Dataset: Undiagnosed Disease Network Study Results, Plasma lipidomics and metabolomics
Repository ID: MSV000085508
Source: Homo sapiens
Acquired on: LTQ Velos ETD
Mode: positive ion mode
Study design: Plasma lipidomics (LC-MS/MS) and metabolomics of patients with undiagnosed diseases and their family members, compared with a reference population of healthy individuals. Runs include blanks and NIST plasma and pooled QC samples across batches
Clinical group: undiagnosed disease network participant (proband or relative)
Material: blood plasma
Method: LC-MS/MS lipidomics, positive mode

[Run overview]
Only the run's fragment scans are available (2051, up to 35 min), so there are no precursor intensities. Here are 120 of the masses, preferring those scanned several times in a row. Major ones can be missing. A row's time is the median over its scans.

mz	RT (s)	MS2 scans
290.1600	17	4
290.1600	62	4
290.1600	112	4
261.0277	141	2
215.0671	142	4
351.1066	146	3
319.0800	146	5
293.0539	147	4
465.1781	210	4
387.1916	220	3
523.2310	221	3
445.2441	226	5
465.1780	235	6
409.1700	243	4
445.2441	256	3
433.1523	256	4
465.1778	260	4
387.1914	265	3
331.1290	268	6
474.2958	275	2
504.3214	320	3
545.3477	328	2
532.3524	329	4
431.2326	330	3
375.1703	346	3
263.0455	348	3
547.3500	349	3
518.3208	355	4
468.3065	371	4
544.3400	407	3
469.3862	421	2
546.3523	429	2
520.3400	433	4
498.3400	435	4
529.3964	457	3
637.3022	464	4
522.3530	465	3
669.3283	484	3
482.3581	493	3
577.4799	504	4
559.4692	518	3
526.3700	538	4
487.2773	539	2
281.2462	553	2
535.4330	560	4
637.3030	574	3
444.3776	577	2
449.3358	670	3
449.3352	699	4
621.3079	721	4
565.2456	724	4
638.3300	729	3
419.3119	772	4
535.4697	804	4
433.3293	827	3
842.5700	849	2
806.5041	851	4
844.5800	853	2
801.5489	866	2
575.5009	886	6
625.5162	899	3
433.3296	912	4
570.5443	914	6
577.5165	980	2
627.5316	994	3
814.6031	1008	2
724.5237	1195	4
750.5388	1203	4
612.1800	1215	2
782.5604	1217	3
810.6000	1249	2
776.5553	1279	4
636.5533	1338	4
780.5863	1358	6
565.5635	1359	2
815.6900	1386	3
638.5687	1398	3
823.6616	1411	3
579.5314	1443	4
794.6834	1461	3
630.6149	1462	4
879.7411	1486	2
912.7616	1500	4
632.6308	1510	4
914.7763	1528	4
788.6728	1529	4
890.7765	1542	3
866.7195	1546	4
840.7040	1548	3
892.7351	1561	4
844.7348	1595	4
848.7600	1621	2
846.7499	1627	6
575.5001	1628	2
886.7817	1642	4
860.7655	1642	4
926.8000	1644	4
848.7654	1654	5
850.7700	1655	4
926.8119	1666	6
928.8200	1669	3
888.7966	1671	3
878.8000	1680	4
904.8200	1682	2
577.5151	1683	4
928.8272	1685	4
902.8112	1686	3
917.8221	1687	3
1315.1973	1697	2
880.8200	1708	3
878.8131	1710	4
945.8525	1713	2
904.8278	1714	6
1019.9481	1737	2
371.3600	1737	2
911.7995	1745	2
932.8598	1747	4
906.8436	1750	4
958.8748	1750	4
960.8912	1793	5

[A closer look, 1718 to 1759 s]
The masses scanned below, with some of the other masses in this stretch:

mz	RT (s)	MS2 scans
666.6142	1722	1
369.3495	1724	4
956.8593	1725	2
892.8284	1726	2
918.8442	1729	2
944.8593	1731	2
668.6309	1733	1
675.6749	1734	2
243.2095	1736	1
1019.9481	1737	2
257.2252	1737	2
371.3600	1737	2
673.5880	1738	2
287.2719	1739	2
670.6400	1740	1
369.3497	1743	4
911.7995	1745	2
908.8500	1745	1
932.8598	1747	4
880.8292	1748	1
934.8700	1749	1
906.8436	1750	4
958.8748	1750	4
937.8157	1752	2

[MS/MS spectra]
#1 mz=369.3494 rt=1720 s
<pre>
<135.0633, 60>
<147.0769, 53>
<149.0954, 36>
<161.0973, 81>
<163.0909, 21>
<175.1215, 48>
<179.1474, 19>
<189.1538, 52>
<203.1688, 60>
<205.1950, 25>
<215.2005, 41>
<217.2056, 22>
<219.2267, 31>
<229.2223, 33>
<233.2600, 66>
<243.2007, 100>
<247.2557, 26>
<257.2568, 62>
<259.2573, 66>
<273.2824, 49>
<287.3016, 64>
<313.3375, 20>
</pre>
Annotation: Composition C27H45+; not identified further. This scan alone may not settle the call. Some main peaks are unassigned, so the spectrum may be mixed.

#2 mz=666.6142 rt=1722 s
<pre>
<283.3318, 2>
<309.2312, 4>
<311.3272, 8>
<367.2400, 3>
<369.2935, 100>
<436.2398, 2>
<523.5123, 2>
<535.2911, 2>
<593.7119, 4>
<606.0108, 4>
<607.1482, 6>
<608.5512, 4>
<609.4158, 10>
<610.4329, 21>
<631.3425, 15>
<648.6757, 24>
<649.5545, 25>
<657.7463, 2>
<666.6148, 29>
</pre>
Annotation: Tentative composition C45H80NO2+. This scan alone may not settle the call. Some main peaks are unassigned, so the spectrum may be mixed.

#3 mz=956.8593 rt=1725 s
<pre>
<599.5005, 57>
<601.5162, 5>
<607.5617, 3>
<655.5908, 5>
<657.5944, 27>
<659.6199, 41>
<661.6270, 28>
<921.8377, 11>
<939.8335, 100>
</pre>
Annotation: Composition C61H114NO6+; not identified further.
Assigned peaks: 599.5005 C39H67O4+; 601.5162 C39H69O4+; 659.6199 C43H81NO3+•; 939.8335 C61H111O6+ (NH3 lost)

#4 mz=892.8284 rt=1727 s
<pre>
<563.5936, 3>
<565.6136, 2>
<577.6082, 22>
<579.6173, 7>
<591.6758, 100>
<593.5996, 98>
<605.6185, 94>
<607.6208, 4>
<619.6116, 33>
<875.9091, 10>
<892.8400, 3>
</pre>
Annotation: Composition C56H110NO6+; not identified further. This scan alone may not settle the call.

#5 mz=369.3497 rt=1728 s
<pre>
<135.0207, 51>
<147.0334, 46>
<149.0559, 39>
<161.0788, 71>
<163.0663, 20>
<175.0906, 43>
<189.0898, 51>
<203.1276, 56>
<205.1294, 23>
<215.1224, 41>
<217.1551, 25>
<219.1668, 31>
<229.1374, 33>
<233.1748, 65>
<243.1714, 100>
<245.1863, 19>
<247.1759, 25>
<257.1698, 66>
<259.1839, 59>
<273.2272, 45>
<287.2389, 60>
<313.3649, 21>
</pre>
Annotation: Composition C27H45+; not identified further. This scan alone may not settle the call. Some main peaks are unassigned, so the spectrum may be mixed.

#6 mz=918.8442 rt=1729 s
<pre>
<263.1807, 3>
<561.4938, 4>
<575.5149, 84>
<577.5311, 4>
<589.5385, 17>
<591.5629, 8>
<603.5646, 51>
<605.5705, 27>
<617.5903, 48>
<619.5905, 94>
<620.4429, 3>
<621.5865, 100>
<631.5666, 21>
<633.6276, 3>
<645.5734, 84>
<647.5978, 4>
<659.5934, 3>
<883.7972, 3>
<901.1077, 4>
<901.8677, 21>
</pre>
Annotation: Composition C58H112NO6+; not identified further.

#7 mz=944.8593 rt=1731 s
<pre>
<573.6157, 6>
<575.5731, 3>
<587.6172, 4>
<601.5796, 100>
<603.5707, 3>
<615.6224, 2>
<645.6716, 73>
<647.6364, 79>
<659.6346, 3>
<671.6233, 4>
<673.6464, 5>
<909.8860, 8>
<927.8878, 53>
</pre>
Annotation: Tentative composition C60H114NO6+.

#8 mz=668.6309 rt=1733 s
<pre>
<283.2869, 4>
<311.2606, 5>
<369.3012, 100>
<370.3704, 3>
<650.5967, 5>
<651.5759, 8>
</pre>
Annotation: Composition C45H82NO2+; not identified further. This scan alone may not settle the call.
Assigned peaks: 369.3012 C25H39NO+•

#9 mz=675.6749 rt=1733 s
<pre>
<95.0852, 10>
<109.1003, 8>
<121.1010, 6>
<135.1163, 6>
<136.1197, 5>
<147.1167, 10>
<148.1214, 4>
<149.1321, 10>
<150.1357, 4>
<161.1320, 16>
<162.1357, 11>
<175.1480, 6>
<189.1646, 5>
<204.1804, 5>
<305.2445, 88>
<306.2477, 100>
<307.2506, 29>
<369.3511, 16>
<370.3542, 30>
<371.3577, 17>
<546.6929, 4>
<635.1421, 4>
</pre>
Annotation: Low-mass fragments fit 161.1320 C12H17+, 149.1321 C11H17+, 147.1167 C11H15+, 135.1163 C10H15+, 121.1010 C9H13+, 95.0852 C7H11+. Formula: undetermined. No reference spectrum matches.

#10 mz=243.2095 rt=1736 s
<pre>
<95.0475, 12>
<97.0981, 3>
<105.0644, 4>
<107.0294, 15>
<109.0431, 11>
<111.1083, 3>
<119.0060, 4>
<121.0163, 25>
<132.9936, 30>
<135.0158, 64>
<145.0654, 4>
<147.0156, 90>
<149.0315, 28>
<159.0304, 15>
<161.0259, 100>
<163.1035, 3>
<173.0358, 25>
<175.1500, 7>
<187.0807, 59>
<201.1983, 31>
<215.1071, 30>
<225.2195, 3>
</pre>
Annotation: Composition C18H27+; not identified further. This scan alone may not settle the call. Some main peaks are unassigned, so the spectrum may be mixed.

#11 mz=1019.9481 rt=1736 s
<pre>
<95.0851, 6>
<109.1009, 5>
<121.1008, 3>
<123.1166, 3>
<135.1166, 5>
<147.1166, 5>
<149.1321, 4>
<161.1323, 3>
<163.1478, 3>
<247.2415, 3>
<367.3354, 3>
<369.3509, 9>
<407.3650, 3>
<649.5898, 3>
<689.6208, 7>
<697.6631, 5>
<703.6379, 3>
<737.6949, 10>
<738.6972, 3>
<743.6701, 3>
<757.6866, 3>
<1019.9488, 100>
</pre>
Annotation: Likely formula C72H122O2 ([M+H]+, ion C72H123O2+). This scan alone may not settle the call.
Assigned peaks: 95.0851 C7H11+; 109.1009 C8H13+; 121.1008 C9H13+; 123.1166 C9H15+; 135.1166 C10H15+; 147.1166 C11H15+; 149.1321 C11H17+; 161.1323 C12H17+; 163.1478 C12H19+; 247.2415 C18H31+; 367.3354 C27H43+; 369.3509 C27H45+; 407.3650 C30H47+; 649.5898 C45H77O2+; 689.6208 C48H81O2+; 697.6631 C51H85+; 703.6379 C49H83O2+; 737.6949 C54H89+; 743.6701 C52H87O2+; 1019.9488 C72H123O2+ (precursor)
Candidates for C72H122O2 [M+H]+, with the chance of each: CC(C)CCCC(C)C1CCC2C3CC=C4CC(CCCCCCCCC=CCCCCCCCC(=O)OC5CCC6(C)C(=CCC7C6CCC6(C)C(C(C)CCCC(C)C)CCC76)C5)CCC4(C)C3CCC12C: 0.25; none of these: 0.75

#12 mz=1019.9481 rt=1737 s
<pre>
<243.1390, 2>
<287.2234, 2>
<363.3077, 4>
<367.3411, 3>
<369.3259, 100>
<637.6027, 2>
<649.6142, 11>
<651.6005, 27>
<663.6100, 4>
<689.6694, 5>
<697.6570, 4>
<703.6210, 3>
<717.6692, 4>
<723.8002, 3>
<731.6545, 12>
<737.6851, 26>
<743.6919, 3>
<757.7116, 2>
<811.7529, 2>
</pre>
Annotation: Tentative composition C72H123O2+. This scan alone may not settle the call. Some main peaks are unassigned, so the spectrum may be mixed.

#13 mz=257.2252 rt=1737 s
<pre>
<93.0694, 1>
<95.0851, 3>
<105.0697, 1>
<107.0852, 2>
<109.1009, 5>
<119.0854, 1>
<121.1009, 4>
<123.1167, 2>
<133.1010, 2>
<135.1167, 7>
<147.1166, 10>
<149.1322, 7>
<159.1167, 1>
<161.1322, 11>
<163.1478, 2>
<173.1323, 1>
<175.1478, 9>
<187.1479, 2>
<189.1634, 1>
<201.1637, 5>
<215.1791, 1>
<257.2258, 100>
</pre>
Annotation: Composition C19H29+; not identified further.
Assigned peaks: 93.0694 C7H9+; 95.0851 C7H11+; 105.0697 C8H9+; 107.0852 C8H11+; 109.1009 C8H13+; 119.0854 C9H11+; 121.1009 C9H13+; 123.1167 C9H15+; 133.1010 C10H13+; 135.1167 C10H15+; 147.1166 C11H15+; 149.1322 C11H17+; 159.1167 C12H15+ (C7H14 lost); 161.1322 C12H17+ (C7H12 lost); 163.1478 C12H19+ (C7H10 lost); 173.1323 C13H17+ (C6H12 lost); 175.1478 C13H19+ (C6H10 lost); 187.1479 C14H19+ (C5H10 lost); 189.1634 C14H21+ (C5H8 lost); 201.1637 C15H21+ (C4H8 lost); 215.1791 C16H23+ (C3H6 lost); 257.2258 C19H29+ (precursor)

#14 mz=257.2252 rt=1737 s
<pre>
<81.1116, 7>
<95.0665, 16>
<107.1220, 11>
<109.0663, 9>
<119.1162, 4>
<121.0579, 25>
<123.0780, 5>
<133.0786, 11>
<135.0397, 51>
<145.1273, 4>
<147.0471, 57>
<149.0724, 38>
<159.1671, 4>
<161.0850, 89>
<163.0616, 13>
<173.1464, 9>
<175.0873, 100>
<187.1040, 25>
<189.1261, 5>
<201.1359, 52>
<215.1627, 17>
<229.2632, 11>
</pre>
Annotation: Composition C19H29+; not identified further. This scan alone may not settle the call. Some main peaks are unassigned, so the spectrum may be mixed.

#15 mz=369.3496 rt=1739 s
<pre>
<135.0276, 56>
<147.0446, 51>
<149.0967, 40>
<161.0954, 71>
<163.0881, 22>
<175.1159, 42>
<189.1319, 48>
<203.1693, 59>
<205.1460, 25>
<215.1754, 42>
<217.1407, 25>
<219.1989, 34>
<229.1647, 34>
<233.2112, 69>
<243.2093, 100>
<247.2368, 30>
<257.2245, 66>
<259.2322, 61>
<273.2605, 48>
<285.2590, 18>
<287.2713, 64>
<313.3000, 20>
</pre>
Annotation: Tentative composition C27H45+. Some main peaks are unassigned, so the spectrum may be mixed.

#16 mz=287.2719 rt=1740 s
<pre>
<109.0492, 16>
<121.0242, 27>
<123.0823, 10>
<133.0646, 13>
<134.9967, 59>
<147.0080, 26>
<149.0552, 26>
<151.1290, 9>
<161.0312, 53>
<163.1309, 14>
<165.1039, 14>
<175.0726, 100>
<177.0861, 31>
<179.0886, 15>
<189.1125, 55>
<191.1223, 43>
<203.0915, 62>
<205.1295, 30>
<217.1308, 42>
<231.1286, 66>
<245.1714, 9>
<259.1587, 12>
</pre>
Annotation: Composition C21H35+; not identified further. This scan alone may not settle the call. Some main peaks are unassigned, so the spectrum may be mixed.

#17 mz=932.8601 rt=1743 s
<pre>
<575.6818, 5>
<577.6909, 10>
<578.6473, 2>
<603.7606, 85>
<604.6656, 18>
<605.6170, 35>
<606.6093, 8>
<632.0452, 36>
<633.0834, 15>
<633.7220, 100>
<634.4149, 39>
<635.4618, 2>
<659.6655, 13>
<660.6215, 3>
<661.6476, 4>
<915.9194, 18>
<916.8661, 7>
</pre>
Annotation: Tentative composition C59H114NO6+.

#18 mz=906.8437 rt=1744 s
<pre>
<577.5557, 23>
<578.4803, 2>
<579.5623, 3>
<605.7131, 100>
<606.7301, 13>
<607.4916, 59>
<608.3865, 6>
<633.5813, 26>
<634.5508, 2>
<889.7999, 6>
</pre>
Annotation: Tentative composition C57H112NO6+. This scan alone may not settle the call.

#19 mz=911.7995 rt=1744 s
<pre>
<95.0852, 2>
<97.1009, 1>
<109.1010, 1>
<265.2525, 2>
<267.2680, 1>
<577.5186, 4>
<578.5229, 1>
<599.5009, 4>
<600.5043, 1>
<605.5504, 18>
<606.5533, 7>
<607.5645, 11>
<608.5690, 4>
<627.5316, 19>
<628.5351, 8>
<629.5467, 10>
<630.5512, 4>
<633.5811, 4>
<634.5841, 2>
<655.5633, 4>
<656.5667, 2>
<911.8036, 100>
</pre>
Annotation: Likely formula C57H108O6 ([M+Na]+, ion C57H108NaO6+).
Assigned peaks: 95.0852 C7H11+; 97.1009 C7H13+; 109.1010 C8H13+; 265.2525 C18H33O+; 267.2680 C18H35O+; 577.5186 C37H69O4+; 599.5009 C37H68NaO4+; 605.5504 C39H73O4+; 607.5645 C39H75O4+; 627.5316 C39H72NaO4+; 633.5811 C41H77O4+; 655.5633 C41H76NaO4+; 911.8036 C57H108NaO6+ (precursor)

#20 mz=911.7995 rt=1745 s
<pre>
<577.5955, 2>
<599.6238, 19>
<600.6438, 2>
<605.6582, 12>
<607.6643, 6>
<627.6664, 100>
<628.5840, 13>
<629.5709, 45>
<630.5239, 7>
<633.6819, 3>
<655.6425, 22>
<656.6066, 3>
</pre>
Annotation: Composition C57H108NaO6+; not identified further. This scan alone may not settle the call.

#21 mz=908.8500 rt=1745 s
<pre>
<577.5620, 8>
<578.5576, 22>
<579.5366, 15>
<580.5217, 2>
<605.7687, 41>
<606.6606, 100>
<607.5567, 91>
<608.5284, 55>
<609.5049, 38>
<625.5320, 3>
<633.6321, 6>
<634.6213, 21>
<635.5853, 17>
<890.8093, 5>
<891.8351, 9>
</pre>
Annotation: Composition C57H112NO6+; not identified further. What was isolated is the M+2 isotope of that ion.

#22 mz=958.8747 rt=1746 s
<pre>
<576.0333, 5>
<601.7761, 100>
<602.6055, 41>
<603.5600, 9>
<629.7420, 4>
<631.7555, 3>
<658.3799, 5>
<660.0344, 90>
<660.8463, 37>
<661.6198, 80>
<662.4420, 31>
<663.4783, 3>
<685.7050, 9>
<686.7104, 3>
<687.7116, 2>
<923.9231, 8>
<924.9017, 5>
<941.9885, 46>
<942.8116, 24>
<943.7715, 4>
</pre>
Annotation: Tentative composition C61H116NO6+.

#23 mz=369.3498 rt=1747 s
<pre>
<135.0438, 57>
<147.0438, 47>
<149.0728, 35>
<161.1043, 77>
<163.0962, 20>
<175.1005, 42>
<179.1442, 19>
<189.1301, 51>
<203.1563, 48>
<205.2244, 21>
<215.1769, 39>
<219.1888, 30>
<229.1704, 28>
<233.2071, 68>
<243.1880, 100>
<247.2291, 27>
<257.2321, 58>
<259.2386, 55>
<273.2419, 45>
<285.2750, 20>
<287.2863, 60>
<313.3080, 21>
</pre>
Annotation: Tentative composition C27H45+. This scan alone may not settle the call. Some main peaks are unassigned, so the spectrum may be mixed.

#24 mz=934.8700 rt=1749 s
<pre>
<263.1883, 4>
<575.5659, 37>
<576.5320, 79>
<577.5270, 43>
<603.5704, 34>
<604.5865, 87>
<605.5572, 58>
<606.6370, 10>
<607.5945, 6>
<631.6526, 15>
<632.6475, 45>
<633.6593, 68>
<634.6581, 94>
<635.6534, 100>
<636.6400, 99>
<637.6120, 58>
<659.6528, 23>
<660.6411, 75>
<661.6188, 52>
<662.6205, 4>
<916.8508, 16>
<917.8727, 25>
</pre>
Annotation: Tentative composition C59H114NO6+. What was isolated is the M+2 isotope of that ion.

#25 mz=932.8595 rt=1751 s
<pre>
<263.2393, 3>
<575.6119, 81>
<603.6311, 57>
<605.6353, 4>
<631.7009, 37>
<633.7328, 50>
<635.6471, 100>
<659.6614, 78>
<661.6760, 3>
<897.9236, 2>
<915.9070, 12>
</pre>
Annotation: Tentative composition C59H114NO6+.

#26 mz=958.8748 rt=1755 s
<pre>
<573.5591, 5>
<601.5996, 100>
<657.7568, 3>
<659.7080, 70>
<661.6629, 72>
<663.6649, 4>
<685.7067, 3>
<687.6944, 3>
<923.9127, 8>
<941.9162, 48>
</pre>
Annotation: Tentative composition C61H116NO6+.

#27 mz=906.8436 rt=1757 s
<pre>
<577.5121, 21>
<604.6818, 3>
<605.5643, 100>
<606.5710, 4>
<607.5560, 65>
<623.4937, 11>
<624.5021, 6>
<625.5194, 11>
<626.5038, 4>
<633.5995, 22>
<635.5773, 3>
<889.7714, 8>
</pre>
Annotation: Tentative composition C57H112NO6+. This scan alone may not settle the call.

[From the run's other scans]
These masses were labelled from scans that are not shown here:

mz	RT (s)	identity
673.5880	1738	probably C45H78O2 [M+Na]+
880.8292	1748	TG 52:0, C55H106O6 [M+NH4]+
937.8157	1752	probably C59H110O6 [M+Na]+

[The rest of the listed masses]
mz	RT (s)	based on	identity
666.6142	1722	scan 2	tentatively C45H80NO2+ (the spectrum may be mixed)
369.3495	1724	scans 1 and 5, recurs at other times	probably C27H45+ (the spectrum may be mixed) (perhaps background, or a peak's tail)
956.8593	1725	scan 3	C61H114NO6+
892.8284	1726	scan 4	probably C56H110NO6+
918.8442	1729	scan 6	probably C58H112NO6+
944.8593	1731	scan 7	tentatively C60H114NO6+
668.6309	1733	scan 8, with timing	probably [M+NH4]+ of the molecule that gives 673.5880 (C45H78O2)
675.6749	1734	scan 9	unknown
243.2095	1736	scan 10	probably C18H27+ (the spectrum may be mixed)
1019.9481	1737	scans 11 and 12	probably C72H122O2 [M+H]+
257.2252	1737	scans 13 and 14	C19H29+
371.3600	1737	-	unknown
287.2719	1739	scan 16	probably C21H35+ (the spectrum may be mixed)
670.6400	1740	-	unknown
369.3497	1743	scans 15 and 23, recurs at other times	tentatively C27H45+ (the spectrum may be mixed) (perhaps background, or a peak's tail)
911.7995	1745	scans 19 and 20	probably C57H108O6 [M+Na]+
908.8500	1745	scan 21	perhaps an isotope peak of C57H112NO6+
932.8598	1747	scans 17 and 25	tentatively C59H114NO6+
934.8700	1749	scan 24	perhaps an isotope peak of C59H114NO6+
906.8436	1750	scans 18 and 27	tentatively C57H112NO6+
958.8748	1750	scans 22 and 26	tentatively C61H116NO6+

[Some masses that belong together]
- At 1738 s, 2 masses probably come from one molecule, C45H78O2: 673.5880 [M+Na]+ and 668.6309 [M+NH4]+.